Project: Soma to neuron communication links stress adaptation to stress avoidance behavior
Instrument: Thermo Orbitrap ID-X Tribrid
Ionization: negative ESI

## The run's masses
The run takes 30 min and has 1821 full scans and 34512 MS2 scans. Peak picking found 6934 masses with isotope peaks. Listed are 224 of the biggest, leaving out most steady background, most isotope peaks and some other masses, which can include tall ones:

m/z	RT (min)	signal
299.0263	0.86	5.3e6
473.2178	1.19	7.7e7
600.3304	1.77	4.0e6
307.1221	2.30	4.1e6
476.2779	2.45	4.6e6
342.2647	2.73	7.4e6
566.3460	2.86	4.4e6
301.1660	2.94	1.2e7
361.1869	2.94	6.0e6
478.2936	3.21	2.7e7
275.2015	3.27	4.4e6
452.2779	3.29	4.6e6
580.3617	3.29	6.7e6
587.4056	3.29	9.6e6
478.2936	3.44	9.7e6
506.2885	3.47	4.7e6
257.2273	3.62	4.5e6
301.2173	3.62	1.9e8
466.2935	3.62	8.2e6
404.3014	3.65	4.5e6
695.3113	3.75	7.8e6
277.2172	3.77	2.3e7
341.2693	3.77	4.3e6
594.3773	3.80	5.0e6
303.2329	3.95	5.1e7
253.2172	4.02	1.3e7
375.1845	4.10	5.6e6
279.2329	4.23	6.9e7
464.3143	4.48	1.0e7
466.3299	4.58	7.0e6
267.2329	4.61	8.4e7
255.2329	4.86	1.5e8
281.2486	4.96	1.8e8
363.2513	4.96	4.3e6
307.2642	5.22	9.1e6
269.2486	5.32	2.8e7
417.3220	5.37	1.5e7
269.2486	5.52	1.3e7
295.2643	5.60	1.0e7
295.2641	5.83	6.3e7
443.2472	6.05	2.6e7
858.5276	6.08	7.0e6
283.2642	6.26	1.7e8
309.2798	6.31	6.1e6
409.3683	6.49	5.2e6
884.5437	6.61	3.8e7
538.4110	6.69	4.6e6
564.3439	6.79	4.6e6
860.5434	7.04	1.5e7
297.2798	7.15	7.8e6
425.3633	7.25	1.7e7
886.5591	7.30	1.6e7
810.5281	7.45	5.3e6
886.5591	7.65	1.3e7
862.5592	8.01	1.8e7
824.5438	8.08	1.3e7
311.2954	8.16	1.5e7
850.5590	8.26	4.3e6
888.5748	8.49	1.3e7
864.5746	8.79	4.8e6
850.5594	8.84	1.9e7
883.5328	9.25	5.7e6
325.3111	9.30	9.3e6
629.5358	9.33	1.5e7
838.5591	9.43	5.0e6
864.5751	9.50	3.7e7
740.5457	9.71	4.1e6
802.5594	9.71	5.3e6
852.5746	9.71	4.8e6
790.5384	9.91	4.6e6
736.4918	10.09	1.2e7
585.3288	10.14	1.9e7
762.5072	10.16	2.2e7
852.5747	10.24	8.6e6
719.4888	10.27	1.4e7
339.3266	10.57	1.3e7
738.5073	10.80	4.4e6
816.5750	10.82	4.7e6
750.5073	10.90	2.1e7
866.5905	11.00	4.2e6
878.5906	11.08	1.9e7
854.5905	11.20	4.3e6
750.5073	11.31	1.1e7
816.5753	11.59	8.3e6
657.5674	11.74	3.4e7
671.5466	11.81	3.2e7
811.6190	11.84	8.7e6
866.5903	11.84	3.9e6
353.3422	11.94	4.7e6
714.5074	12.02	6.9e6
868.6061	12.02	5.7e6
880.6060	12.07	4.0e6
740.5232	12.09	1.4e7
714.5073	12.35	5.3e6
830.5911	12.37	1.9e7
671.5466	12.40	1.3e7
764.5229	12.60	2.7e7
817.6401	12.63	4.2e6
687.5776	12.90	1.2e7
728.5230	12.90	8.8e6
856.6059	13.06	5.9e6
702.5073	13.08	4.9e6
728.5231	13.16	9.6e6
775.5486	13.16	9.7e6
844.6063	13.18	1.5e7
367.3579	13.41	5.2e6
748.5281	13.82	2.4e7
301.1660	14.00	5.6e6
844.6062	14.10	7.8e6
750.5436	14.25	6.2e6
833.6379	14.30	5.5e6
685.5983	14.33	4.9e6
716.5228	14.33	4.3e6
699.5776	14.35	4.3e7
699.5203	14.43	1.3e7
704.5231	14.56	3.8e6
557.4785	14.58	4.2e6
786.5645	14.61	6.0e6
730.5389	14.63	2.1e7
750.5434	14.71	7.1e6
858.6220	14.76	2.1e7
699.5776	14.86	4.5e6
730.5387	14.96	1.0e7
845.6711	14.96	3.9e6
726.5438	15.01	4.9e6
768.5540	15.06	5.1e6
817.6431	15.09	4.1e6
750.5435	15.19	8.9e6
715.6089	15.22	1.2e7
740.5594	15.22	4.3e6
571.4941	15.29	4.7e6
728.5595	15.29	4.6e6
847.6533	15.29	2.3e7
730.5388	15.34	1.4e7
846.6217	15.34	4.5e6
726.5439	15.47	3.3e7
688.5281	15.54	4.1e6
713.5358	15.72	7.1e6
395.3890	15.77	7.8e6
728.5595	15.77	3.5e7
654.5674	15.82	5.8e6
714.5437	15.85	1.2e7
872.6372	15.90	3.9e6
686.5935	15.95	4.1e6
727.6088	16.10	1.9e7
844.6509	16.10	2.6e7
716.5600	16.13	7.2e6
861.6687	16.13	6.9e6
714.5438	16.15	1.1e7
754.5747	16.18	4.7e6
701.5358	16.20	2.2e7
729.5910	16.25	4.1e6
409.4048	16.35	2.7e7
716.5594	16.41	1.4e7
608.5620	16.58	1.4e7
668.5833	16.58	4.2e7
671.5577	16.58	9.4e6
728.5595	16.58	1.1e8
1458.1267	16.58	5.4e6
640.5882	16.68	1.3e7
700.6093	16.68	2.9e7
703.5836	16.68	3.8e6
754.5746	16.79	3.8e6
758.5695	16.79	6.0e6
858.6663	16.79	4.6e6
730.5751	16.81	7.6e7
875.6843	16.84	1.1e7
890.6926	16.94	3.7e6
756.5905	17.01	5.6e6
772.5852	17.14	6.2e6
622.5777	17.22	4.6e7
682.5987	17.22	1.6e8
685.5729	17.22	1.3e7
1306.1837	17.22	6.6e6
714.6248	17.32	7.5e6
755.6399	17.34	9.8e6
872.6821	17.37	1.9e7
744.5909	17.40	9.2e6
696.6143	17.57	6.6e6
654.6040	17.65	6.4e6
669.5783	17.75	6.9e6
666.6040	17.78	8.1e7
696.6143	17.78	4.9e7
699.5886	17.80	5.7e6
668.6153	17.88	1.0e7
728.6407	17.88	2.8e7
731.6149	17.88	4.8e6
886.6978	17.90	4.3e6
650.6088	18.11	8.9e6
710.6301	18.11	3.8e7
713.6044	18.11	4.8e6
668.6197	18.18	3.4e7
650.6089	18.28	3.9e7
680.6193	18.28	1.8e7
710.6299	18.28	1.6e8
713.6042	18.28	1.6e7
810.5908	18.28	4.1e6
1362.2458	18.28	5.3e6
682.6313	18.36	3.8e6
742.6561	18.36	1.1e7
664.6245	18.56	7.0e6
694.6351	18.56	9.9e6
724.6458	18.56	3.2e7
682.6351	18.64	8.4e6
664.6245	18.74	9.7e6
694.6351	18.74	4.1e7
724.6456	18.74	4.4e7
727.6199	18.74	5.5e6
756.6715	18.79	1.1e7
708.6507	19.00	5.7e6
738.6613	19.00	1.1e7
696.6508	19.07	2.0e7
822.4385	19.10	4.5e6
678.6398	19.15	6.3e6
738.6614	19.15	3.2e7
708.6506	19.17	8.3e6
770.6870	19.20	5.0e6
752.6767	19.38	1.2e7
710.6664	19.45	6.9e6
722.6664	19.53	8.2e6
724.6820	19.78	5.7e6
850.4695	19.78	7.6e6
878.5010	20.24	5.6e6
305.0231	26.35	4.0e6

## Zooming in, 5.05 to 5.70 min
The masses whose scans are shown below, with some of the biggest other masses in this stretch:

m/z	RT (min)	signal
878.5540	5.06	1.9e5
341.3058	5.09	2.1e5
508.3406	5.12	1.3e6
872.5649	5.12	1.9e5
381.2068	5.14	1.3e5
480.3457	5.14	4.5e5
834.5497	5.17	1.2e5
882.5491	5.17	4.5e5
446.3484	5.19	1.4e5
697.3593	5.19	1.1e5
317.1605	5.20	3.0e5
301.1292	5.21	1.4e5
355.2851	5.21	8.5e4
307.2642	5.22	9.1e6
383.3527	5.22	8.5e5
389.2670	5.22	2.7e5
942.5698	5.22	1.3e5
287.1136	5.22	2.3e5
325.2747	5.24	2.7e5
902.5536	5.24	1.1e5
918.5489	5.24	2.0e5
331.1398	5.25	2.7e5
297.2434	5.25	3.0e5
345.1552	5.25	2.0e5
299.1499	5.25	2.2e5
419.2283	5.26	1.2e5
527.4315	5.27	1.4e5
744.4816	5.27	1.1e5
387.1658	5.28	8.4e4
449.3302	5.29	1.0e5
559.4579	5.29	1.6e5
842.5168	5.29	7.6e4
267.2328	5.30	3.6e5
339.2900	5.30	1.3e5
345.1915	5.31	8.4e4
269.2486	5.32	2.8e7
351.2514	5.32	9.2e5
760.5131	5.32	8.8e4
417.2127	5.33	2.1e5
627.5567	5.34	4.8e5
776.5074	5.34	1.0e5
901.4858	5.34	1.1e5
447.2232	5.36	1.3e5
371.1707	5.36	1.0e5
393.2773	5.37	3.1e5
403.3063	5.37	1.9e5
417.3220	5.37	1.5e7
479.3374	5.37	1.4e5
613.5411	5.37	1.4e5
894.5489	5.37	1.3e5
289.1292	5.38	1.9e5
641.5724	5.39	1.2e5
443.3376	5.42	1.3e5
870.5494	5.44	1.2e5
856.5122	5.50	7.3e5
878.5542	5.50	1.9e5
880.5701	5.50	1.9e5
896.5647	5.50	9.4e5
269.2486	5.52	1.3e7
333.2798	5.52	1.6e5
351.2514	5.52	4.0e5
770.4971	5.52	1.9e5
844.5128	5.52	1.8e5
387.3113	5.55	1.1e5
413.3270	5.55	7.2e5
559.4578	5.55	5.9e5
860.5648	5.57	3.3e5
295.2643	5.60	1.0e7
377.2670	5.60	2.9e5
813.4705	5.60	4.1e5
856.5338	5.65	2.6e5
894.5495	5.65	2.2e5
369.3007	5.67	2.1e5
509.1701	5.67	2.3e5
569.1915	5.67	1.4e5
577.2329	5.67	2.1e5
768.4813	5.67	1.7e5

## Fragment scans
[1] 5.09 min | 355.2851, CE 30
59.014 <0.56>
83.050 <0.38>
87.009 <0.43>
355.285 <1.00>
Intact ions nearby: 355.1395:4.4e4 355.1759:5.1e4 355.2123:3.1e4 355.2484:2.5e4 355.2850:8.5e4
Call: The ion is C21H39O4-.
Peaks: 59.014: C2H3O2-; 83.050: C5H7O-; 87.009: C3H3O3-; 355.285: precursor

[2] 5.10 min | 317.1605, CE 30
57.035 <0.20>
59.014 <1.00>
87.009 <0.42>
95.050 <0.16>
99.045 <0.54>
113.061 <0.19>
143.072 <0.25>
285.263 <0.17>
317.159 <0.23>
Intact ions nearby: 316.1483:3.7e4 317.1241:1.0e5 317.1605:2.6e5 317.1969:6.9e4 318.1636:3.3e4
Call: The ion is C15H25O7-.
Peaks: 57.035: C3H5O-; 59.014: C2H3O2-; 87.009: C3H3O3-; 95.050: C6H7O-; 99.045: C5H7O2-; 113.061: C6H9O2-; 143.072: C7H11O3-; 317.159: precursor

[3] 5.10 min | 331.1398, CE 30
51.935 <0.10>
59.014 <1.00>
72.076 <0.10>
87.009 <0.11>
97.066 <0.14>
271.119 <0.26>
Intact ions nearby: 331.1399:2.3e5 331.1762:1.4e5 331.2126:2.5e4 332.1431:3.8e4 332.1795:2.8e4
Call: The ion is C15H23O8-.
Peaks: 59.014: C2H3O2-; 87.009: C3H3O3-; 97.066: C6H9O-; 271.119: C13H19O6- (loss of C2H4O2)

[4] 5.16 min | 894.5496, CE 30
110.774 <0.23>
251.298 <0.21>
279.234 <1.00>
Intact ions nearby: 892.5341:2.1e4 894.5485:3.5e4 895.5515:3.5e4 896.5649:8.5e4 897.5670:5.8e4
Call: Ion formula probably C48H81NO12P-. This scan alone may not settle the call.
Peaks: 279.234: C18H31O2-

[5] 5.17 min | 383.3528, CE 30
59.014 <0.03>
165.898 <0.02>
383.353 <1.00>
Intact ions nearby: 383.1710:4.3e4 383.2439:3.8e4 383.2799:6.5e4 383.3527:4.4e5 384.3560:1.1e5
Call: Ion formula probably C24H47O3-. This scan alone may not settle the call.
Peaks: 59.014: C2H3O2-; 383.353: precursor

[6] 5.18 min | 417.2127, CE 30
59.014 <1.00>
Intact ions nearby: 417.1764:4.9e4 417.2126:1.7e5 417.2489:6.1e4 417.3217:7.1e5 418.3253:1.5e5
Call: Ion formula probably C20H33O9-. The spectrum may be mixed.
Peaks: 59.014: C2H3O2-

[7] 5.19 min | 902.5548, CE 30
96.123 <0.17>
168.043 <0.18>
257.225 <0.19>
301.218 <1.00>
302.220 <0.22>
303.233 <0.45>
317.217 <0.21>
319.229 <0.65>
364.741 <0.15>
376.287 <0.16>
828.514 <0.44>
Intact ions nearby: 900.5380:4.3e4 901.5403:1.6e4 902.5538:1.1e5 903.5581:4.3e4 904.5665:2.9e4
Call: Likely the lipid PC 40:9;O (C48H78NO9P, [M+CH3COO]-).
Peaks: 168.043: C4H11NO4P-; 303.233: C20H31O2-; 319.229: C20H31O3-

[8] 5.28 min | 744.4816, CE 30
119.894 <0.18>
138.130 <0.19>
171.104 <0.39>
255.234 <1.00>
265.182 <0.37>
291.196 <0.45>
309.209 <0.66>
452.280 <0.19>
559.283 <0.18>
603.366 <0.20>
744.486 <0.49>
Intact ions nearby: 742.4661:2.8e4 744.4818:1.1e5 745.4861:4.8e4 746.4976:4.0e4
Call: Ion C39H71NO10P-, likely [M-H]- of C39H72NO10P; structure open.
Peaks: 171.104: C9H15O3-; 255.234: C16H31O2-; 291.196: C18H27O3-; 603.366: C31H56O9P-; 744.486: precursor

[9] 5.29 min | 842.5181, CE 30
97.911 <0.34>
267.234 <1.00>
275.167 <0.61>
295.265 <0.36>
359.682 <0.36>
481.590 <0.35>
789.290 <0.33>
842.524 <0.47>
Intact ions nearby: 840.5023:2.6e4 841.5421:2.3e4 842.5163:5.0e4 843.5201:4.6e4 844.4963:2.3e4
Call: Ion formula probably C44H77NO12P-.

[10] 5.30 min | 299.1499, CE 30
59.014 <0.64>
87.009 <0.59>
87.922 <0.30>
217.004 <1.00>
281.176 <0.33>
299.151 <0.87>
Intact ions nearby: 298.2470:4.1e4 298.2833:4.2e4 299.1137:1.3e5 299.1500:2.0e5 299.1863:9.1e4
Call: The ion is C15H23O6-. Another ion of the same compound would help confirm this. The spectrum may be mixed.

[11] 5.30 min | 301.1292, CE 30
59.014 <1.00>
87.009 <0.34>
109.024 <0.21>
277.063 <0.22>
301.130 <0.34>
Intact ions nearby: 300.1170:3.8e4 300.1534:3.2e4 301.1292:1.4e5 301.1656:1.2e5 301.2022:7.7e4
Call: Ion formula probably C14H21O7-. The spectrum may be mixed.
Peaks: 59.014: C2H3O2-; 87.009: C3H3O3-; 301.130: precursor

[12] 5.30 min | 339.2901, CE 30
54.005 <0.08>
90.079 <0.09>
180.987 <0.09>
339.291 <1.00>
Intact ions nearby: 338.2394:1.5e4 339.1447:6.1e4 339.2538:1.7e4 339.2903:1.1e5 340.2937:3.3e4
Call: Ion formula probably C21H39O3-.

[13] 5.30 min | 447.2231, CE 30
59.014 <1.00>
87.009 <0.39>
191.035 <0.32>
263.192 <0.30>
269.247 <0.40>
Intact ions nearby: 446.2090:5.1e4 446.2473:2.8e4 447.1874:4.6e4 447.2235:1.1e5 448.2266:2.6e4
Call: Ion formula probably C21H35O10-.
Peaks: 59.014: C2H3O2-; 87.009: C3H3O3-; 191.035: C10H7O4-

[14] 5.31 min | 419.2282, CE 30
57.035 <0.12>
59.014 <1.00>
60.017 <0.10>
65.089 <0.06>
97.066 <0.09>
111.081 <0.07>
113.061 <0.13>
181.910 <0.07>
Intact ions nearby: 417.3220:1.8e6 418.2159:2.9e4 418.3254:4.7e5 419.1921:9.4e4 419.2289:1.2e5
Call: The ion is C20H35O9-. This scan alone may not settle the call. The spectrum may be mixed.
Peaks: 57.035: C3H5O-; 59.014: C2H3O2-; 97.066: C6H9O-; 111.081: C7H11O-; 113.061: C6H9O2-

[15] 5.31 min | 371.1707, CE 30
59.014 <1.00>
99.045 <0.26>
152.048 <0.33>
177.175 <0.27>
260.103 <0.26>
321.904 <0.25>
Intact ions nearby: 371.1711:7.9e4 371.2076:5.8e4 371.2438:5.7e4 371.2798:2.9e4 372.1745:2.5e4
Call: Ion formula probably C18H27O8-. The spectrum may be mixed.
Peaks: 59.014: C2H3O2-; 99.045: C5H7O2-; 152.048: C8H8O3-•

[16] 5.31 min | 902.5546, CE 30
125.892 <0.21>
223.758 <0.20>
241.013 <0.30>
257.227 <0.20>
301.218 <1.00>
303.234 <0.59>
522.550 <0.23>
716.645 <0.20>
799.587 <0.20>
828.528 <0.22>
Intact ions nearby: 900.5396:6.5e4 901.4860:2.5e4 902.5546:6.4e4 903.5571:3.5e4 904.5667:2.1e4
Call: Ion formula probably C50H81NO11P-.
Peaks: 257.227: C19H29-; 303.234: C20H31O2-

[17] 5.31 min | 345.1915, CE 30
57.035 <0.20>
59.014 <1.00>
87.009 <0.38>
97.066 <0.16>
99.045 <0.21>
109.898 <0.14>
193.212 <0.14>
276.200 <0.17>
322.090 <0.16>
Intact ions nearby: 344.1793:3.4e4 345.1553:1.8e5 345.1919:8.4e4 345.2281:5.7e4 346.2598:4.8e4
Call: Ion formula probably C17H29O7-. The spectrum may be mixed.
Peaks: 57.035: C3H5O-; 59.014: C2H3O2-; 87.009: C3H3O3-; 97.066: C6H9O-; 99.045: C5H7O2-

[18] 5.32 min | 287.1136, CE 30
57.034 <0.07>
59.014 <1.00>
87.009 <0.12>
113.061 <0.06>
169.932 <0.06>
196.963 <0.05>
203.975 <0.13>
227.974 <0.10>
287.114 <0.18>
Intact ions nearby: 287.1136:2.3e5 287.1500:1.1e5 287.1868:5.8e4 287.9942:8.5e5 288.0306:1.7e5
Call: Ion formula probably C13H19O7-.
Peaks: 57.034: C3H5O-; 59.014: C2H3O2-; 87.009: C3H3O3-; 113.061: C6H9O2-; 287.114: precursor

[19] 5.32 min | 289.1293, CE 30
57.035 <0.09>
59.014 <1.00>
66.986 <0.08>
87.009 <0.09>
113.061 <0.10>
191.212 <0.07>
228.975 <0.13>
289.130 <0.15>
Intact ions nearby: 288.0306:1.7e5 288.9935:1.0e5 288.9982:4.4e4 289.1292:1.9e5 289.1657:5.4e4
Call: Ion formula probably C13H21O7-. The spectrum may be mixed.
Peaks: 57.035: C3H5O-; 59.014: C2H3O2-; 87.009: C3H3O3-; 113.061: C6H9O2-; 289.130: precursor

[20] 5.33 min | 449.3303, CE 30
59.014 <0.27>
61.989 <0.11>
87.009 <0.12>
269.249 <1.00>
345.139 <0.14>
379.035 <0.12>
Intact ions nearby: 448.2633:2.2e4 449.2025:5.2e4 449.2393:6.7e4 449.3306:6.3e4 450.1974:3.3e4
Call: Candidate ion formulas, none certain: C24H49O5S- 0.23. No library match. The spectrum may be mixed.

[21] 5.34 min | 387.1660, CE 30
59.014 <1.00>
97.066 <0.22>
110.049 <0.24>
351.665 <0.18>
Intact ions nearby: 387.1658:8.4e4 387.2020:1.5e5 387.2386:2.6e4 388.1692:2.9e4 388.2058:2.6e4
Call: The ion is C18H27O9-. This scan alone may not settle the call. The spectrum may be mixed.
Peaks: 59.014: C2H3O2-; 97.066: C6H9O-

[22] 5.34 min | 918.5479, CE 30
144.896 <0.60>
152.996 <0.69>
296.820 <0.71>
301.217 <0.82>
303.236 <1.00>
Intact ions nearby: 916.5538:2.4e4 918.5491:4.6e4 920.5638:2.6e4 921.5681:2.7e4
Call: Ion formula probably C50H81NO12P-. This scan alone may not settle the call.

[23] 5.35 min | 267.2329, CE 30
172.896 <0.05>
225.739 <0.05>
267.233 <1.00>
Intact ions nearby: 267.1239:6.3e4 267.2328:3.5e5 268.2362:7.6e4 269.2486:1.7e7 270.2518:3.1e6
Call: The ion is C17H31O2-. This scan alone may not settle the call.

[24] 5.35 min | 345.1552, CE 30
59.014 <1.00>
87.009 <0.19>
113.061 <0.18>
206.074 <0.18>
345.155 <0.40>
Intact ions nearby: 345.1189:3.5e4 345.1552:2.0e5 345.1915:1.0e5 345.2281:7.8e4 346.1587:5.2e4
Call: Ion formula probably C16H25O8-. The spectrum may be mixed.
Peaks: 59.014: C2H3O2-; 87.009: C3H3O3-; 113.061: C6H9O2-; 345.155: precursor

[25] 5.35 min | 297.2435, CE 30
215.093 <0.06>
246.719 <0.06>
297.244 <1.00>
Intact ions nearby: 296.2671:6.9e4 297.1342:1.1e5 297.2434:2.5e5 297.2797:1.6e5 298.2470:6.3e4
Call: Ion formula probably C18H33O3-. This scan alone may not settle the call. The spectrum may be mixed.

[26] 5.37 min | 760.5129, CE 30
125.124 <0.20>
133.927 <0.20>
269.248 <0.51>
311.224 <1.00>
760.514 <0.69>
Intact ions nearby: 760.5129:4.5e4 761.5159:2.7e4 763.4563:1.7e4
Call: Ion formula probably C40H75NO10P-.
Peaks: 269.248: C17H33O2-; 311.224: C18H31O4-; 760.514: precursor

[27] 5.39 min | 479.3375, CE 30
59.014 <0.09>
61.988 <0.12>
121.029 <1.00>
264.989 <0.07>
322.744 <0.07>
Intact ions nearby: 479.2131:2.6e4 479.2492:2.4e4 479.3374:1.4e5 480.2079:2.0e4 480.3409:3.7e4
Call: The ion is C28H47O6-.
Peaks: 59.014: C2H3O2-; 121.029: C7H5O2-

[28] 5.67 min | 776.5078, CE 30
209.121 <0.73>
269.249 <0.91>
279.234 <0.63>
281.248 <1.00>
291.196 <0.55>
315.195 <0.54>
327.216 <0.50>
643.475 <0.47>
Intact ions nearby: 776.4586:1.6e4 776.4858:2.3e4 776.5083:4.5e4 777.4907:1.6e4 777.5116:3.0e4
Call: Ion formula probably C40H75NO11P-. Another ion of the same compound would help confirm this.
Peaks: 209.121: C15H15N-•; 269.249: C17H33O2-; 279.234: C18H31O2-; 281.248: C18H33O2-; 291.196: C18H27O3-; 643.475: C39H66NO4P-•

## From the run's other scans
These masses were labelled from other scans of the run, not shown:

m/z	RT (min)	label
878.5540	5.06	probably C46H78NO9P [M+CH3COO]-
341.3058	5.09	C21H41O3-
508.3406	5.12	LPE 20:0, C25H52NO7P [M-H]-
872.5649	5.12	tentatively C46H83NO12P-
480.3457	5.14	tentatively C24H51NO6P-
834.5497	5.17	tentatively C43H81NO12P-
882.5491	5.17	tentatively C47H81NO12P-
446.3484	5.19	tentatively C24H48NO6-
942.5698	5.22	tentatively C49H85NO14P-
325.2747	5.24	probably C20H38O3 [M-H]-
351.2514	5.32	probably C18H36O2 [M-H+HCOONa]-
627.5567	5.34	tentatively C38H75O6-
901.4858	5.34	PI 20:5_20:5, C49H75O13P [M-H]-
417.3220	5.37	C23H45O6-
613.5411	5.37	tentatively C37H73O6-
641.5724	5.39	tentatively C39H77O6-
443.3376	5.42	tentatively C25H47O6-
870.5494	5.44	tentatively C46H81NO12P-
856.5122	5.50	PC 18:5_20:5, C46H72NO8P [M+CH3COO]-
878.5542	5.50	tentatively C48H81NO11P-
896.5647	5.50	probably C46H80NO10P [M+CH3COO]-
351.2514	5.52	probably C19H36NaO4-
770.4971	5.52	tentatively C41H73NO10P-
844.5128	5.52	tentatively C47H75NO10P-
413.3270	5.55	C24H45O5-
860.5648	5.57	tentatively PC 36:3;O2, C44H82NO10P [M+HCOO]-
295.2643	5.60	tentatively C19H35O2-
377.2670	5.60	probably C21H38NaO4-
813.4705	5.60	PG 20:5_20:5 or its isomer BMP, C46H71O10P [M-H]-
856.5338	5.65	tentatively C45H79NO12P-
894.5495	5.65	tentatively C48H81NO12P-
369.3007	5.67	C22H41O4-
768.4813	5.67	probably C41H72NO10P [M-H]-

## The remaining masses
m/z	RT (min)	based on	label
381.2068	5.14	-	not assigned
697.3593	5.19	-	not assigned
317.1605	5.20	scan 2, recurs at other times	C15H25O7- (perhaps background, or a peak's tail)
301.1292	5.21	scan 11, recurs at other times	tentatively C14H21O7- (the spectrum may be mixed) (perhaps background, or a peak's tail)
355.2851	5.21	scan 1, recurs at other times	C21H39O4- (perhaps background, or a peak's tail)
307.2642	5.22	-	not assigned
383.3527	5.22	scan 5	tentatively C24H47O3-
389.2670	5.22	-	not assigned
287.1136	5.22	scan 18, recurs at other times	tentatively C13H19O7- (perhaps background, or a peak's tail)
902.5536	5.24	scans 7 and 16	likely PC 40:9;O, C48H78NO9P [M+CH3COO]-
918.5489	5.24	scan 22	tentatively C50H81NO12P-
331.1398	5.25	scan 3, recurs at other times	C15H23O8- (perhaps background, or a peak's tail)
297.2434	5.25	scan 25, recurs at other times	tentatively C18H33O3- (the spectrum may be mixed) (perhaps background, or a peak's tail)
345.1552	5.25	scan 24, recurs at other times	tentatively C16H25O8- (the spectrum may be mixed) (perhaps background, or a peak's tail)
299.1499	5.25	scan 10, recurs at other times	probably C15H23O6- (the spectrum may be mixed) (perhaps background, or a peak's tail)
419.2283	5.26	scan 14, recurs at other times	probably C20H35O9- (the spectrum may be mixed) (perhaps background, or a peak's tail)
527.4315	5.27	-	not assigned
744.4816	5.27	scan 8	probably C39H72NO10P [M-H]-
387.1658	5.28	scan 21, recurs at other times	probably C18H27O9- (the spectrum may be mixed) (perhaps background, or a peak's tail)
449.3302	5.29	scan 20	not assigned
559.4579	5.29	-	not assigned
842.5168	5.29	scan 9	tentatively C44H77NO12P-
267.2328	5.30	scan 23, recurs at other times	probably C17H31O2- (perhaps background, or a peak's tail)
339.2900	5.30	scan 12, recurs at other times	tentatively C21H39O3- (perhaps background, or a peak's tail)
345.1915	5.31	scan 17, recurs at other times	tentatively C17H29O7- (the spectrum may be mixed) (perhaps background, or a peak's tail)
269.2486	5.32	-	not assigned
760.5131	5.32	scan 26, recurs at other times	tentatively C40H75NO10P- (perhaps background, or a peak's tail)
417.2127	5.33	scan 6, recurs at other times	tentatively C20H33O9- (the spectrum may be mixed) (perhaps background, or a peak's tail)
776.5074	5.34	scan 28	tentatively C40H75NO11P-
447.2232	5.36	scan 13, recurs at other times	tentatively C21H35O10- (perhaps background, or a peak's tail)
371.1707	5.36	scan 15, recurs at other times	tentatively C18H27O8- (the spectrum may be mixed) (perhaps background, or a peak's tail)
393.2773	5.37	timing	probably [M+Cl]- of the molecule that gives 417.3220 (C21H42O4)
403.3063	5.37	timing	probably [M+HCOO]- of the molecule that gives 417.3220 (C21H42O4)
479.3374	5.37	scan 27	C28H47O6-
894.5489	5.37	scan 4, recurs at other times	tentatively C48H81NO12P- (perhaps background, or a peak's tail)
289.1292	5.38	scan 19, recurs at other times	tentatively C13H21O7- (the spectrum may be mixed) (perhaps background, or a peak's tail)
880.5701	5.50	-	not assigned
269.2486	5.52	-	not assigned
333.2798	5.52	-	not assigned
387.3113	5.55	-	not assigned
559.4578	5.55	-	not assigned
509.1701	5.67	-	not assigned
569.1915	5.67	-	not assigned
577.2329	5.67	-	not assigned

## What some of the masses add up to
- At 5.37 min, 3 masses probably come from one molecule, C21H42O4: 417.3220 [M+CH3COO]-, 403.3063 [M+HCOO]- and 393.2773 [M+Cl]-.